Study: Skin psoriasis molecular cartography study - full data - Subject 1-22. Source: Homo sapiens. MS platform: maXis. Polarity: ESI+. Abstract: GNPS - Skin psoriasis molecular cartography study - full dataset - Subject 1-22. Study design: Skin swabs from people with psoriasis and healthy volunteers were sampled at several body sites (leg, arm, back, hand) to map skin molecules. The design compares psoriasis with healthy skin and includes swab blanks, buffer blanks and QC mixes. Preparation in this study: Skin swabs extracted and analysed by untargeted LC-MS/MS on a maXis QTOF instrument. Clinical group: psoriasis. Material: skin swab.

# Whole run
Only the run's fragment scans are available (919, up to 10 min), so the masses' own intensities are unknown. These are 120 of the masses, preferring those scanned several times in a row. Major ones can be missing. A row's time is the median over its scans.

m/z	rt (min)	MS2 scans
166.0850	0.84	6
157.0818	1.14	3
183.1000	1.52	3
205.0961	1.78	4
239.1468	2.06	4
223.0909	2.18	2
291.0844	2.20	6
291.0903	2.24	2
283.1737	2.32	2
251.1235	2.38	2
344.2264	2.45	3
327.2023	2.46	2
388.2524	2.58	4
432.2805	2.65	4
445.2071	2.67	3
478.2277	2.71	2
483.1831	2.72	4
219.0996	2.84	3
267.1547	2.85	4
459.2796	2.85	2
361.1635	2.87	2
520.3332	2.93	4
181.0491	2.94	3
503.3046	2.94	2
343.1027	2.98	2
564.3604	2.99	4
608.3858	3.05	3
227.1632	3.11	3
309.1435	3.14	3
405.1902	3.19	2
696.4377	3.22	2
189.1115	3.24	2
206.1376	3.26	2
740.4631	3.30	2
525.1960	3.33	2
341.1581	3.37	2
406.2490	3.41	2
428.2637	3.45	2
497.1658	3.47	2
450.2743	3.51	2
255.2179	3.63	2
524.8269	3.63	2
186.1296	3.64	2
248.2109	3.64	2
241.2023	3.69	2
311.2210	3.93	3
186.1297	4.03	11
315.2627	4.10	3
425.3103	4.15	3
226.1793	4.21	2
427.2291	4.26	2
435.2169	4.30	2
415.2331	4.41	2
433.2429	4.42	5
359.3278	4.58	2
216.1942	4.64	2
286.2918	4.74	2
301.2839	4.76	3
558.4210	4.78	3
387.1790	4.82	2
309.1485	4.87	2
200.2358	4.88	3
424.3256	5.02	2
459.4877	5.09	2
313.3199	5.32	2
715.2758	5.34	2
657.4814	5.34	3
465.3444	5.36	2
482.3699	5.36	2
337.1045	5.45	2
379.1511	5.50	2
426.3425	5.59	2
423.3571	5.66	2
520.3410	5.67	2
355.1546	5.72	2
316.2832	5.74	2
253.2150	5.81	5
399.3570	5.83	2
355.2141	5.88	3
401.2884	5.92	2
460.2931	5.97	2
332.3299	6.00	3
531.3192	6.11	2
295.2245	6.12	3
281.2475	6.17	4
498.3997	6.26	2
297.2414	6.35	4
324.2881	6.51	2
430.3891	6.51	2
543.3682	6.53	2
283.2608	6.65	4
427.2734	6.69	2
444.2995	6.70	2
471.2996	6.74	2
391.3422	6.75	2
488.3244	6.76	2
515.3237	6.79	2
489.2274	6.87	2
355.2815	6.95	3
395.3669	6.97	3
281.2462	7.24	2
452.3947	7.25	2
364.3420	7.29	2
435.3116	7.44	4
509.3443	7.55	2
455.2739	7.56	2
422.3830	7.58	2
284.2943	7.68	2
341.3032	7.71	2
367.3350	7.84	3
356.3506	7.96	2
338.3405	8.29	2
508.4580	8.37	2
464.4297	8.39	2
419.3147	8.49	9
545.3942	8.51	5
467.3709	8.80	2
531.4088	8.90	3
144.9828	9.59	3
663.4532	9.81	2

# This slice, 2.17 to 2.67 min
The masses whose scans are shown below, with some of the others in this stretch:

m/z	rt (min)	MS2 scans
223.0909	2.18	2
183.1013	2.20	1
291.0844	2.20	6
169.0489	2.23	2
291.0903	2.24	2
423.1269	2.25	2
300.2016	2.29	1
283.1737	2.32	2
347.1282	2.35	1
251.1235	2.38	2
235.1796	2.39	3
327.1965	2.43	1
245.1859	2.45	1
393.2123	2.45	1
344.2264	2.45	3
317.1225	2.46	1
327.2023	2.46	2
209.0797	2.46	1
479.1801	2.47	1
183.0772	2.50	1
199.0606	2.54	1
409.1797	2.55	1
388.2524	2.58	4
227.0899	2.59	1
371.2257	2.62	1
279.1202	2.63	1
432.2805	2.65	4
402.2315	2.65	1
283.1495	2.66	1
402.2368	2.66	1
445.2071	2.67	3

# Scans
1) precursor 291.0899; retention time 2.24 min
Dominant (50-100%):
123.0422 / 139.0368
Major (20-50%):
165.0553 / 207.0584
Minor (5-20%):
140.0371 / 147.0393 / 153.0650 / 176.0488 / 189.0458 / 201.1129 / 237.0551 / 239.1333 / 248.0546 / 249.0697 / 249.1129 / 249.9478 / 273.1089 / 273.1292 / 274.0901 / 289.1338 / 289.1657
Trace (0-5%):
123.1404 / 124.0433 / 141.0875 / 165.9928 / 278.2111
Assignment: Candidate ion formulas, none certain: C13H15N4O2S+ 0.11.

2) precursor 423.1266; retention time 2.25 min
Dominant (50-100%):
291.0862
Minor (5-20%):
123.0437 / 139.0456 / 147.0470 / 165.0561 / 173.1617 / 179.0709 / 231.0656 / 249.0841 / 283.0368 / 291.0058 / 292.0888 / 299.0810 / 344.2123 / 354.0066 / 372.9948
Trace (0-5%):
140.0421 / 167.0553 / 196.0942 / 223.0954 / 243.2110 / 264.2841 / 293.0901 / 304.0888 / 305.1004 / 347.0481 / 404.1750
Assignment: Best ion formula, uncertain: C20H23O10+. Estimated probability 0.58.
Peak assignments: 123.0437 C7H7O2+; 179.0709 C10H11O3+; 223.0954 C12H15O4+; 231.0656 C13H11O4+; 291.0862 C15H15O6+; 305.1004 C16H17O6+
Possible structures for C20H22O10 [M+H]+ (probability): 14% OCC1OC(Oc2cc(O)c3c(c2)OC(c2ccc(O)c(O)c2)C(O)C3)C(O)C1O; 10% O=C(CCc1ccc(O)c(O)c1)c1ccc(O)c(OC2OCC(O)C(O)C2O)c1O; 9% Oc1ccc(C2Oc3cc(OC4OCC(O)C(O)C4O)cc(O)c3CC2O)cc1O; 6% O=C(CCc1ccc(O)c(O)c1)c1c(O)cc(O)cc1OC1OCC(O)C(O)C1O; 5% OCC1OC(OC2Cc3c(O)cc(O)cc3OC2c2ccc(O)c(O)c2)C(O)C1O; 56% something else

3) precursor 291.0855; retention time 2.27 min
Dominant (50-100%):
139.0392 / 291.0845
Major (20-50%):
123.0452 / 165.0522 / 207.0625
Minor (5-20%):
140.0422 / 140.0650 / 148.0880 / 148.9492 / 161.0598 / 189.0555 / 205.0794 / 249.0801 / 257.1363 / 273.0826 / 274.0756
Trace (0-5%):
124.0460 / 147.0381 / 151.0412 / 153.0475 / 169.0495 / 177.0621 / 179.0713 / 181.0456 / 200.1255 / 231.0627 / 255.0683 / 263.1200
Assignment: Ion formula C15H15O6+; adduct and structure open. A better scan would help confirm this.

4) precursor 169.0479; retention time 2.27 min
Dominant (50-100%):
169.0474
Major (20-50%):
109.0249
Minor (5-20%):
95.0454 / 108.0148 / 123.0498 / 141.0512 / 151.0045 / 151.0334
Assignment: Likely formula C6H10O4 ([M+Na]+, ion C6H10NaO4+). A better scan would help confirm this. Estimated probability 0.78.
Peak assignments: 95.0454 C4H8NaO+ (loss of C2H2O3); 109.0249 C4H6NaO2+ (loss of C2H4O2); 141.0512 C5H10NaO3+ (loss of CO); 169.0474 precursor
Possible structures for C6H10O4 [M+Na]+ (probability): 16% Diethyl oxalate, CCOC(=O)C(=O)OCC; 84% something else

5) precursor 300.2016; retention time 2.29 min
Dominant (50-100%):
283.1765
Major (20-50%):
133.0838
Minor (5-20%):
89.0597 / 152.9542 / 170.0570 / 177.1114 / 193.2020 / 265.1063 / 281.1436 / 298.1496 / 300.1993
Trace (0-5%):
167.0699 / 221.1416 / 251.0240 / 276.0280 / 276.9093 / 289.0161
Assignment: Best ion formula, uncertain: C12H30NO7+. This ion alone may not settle the call.

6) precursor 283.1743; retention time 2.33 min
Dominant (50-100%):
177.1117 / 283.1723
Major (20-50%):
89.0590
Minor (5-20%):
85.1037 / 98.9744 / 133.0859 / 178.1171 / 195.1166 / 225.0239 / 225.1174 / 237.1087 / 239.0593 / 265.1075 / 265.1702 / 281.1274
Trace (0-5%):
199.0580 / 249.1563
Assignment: [M+H]+ of C12H26O7; a weak lead is Hexaethylene glycol, OCCOCCOCCOCCOCCOCCO or something close to it. Estimated probability 0.60.
Peak assignments: 89.0590 C4H9O2+; 133.0859 C6H13O3+; 177.1117 C8H17O4+; 283.1723 precursor
Possible structures for C12H26O7 [M+H]+ (probability): 39% Hexaethylene glycol, OCCOCCOCCOCCOCCOCCO; 61% something else

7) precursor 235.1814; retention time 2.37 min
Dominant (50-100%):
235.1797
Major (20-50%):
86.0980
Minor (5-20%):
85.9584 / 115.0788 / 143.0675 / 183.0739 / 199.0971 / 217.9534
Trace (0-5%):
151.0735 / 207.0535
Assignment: Best ion formula, uncertain: C14H23N2O+.

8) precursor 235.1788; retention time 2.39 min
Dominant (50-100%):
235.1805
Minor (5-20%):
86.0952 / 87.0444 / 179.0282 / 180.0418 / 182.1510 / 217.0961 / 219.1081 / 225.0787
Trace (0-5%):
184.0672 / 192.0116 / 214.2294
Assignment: Ion formula C14H23N2O+; adduct and structure open. A better scan would help confirm this.

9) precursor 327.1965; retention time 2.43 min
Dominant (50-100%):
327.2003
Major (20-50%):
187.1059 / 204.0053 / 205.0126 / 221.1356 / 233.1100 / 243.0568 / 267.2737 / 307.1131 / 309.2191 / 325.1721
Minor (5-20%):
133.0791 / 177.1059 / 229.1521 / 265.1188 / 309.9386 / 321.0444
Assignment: Best ion formula, uncertain: C18H31O3S+. A better scan would help confirm this. Some main peaks are unassigned, so the spectrum may be mixed.

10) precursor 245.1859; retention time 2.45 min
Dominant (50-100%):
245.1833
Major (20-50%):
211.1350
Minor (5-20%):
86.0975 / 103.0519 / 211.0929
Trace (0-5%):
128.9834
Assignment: Ion formula C12H25N2O3+; adduct and structure open. A better scan would help confirm this.

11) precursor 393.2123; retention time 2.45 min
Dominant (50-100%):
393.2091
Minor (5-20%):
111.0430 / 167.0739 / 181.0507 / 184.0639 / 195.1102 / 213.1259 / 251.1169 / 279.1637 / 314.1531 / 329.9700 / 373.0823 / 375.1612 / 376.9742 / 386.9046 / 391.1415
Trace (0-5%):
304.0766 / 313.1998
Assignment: Best ion formula, uncertain: C16H34NaO9+. This ion alone may not settle the call.

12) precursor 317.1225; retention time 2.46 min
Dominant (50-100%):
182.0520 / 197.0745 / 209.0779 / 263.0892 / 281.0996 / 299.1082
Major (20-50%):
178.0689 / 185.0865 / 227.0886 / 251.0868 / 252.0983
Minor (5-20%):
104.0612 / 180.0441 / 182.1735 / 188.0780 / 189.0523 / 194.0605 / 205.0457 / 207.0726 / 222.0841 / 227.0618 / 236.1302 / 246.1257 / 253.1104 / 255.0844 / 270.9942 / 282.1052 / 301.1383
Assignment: Best ion formula, uncertain: C14H21O8+. A better scan would help confirm this. Some main peaks are unassigned, so the spectrum may be mixed.

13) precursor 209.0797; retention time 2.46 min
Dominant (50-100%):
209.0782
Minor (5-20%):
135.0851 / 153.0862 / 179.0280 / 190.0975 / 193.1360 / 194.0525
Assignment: Best ion formula, uncertain: C11H13O4+. A better scan would help confirm this.

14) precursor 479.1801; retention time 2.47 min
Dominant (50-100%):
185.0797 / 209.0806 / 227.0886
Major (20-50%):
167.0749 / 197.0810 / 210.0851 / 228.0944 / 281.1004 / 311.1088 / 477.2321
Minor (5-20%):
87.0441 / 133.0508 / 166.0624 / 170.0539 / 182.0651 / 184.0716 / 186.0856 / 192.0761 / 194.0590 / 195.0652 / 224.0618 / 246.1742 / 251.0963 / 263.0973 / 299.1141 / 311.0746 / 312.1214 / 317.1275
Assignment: Mass differences fit C6H10O5 to 317.1275, C6H12O6 to 299.1141. Low-mass fragments fit 87.0441 C4H7O2+.

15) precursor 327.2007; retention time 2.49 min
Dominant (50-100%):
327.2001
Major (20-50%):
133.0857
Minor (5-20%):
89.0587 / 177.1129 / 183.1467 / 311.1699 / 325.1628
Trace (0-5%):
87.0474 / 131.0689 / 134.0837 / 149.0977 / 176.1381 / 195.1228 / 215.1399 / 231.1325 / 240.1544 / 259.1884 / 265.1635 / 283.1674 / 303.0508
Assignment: Likely heptaethylene glycol, OCCOCCOCCOCCOCCOCCOCCO (C14H30O8, [M+H]+). Estimated probability 0.71.
Peak assignments: 89.0587 C4H9O2+ (piece *CCOCCO); 131.0689 C6H11O3+; 133.0857 C6H13O3+ (piece *CCOCCOCCO); 195.1228 C8H19O5+ (piece *OCCOCCOCCOCCO); 265.1635 C12H25O6+ (piece *CCOCCOCCOCCOCCOCCO); 311.1699 C13H27O8+ (loss of CH4); 327.2001 precursor
Possible structures for C14H30O8 [M+H]+ (probability): 71% heptaethylene glycol, OCCOCCOCCOCCOCCOCCOCCO; 29% something else

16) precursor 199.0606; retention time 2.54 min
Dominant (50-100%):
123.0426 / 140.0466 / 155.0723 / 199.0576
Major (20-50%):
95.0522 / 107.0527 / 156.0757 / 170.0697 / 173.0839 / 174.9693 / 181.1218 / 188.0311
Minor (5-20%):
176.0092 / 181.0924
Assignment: Likely formula C9H10O5 ([M+H]+, ion C9H11O5+).

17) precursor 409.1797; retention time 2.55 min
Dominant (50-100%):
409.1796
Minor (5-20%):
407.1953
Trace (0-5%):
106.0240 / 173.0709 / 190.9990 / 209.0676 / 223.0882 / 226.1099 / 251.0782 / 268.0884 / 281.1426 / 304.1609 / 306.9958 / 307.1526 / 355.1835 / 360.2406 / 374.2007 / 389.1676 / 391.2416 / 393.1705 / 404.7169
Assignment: Best ion formula, uncertain: C19H30NaO8+. This ion alone may not settle the call.

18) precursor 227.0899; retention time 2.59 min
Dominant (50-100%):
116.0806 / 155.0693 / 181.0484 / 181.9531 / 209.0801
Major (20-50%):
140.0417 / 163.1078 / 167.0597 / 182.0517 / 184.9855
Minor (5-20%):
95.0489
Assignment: Mass differences fit C2H6O to 181.0484. Low-mass fragments fit 116.0806 C4H10N3O+.

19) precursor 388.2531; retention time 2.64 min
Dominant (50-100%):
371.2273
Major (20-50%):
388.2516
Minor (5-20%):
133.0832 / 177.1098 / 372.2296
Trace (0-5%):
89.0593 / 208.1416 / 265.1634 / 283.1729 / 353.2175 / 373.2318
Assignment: Likely Octaethylene glycol, OCCOCCOCCOCCOCCOCCOCCOCCO (C16H34O9, [M+NH4]+). A better scan would help confirm this. Estimated probability 0.85.
Peak assignments: 89.0593 C4H9O2+ (piece *CCOCCO); 283.1729 C12H27O7+ (piece *OCCOCCOCCOCCOCCOCCO); 371.2273 C16H35O9+ (loss of NH3); 388.2516 precursor
Possible structures for C16H34O9 [M+NH4]+ (probability): 85% Octaethylene glycol, OCCOCCOCCOCCOCCOCCOCCOCCO; 15% something else

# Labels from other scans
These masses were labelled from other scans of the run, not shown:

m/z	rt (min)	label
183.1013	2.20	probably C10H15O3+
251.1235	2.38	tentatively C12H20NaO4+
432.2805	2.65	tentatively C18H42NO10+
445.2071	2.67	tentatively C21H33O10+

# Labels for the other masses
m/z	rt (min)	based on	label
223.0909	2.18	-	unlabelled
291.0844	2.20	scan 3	probably C15H15O6+
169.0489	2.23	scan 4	probably C6H10O4 [M+Na]+
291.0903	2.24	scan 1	unlabelled
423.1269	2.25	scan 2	tentatively C20H23O10+
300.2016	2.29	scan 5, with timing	probably [M+NH4]+ of the molecule that gives 283.1737 (tentatively Hexaethylene glycol or an isomer), usually a lab contaminant
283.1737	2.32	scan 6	tentatively Hexaethylene glycol or an isomer, C12H26O7 [M+H]+, usually a lab contaminant
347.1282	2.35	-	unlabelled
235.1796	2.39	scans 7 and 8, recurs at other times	tentatively C14H23N2O+ (perhaps background, or a peak's tail)
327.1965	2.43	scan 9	tentatively C18H31O3S+ (the spectrum may be mixed)
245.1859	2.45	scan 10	probably C12H25N2O3+
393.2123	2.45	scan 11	tentatively C16H34NaO9+
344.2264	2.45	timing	probably [M+NH4]+ of the molecule that gives 327.2023 (likely heptaethylene glycol), usually a lab contaminant
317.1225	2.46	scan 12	tentatively C14H21O8+ (the spectrum may be mixed)
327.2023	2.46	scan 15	likely heptaethylene glycol, C14H30O8 [M+H]+, usually a lab contaminant
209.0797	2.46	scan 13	tentatively C11H13O4+
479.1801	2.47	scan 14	unlabelled
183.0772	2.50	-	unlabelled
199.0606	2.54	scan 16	probably C9H10O5 [M+H]+
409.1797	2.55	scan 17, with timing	tentatively C19H30NaO8+, though it may just be [M+K]+ of the molecule that gives 388.2524 (likely Octaethylene glycol), usually a lab contaminant
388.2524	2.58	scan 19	likely Octaethylene glycol, C16H34O9 [M+NH4]+, usually a lab contaminant
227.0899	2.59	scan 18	unlabelled
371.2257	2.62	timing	probably [M+H]+ of the molecule that gives 388.2524 (likely Octaethylene glycol), usually a lab contaminant
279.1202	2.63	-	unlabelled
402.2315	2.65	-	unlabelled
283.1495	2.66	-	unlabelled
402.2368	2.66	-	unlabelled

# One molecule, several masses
- At 2.32 min, 2 masses probably come from one molecule, tentatively Hexaethylene glycol or an isomer (C12H26O7), usually a lab contaminant: 283.1737 [M+H]+ and 300.2016 [M+NH4]+.
- At 2.46 min, 2 masses probably come from one molecule, likely heptaethylene glycol (C14H30O8), usually a lab contaminant: 327.2023 [M+H]+ and 344.2264 [M+NH4]+.
- At 2.58 min, 2 masses probably come from one molecule, likely Octaethylene glycol (C16H34O9), usually a lab contaminant: 388.2524 [M+NH4]+ and 371.2257 [M+H]+.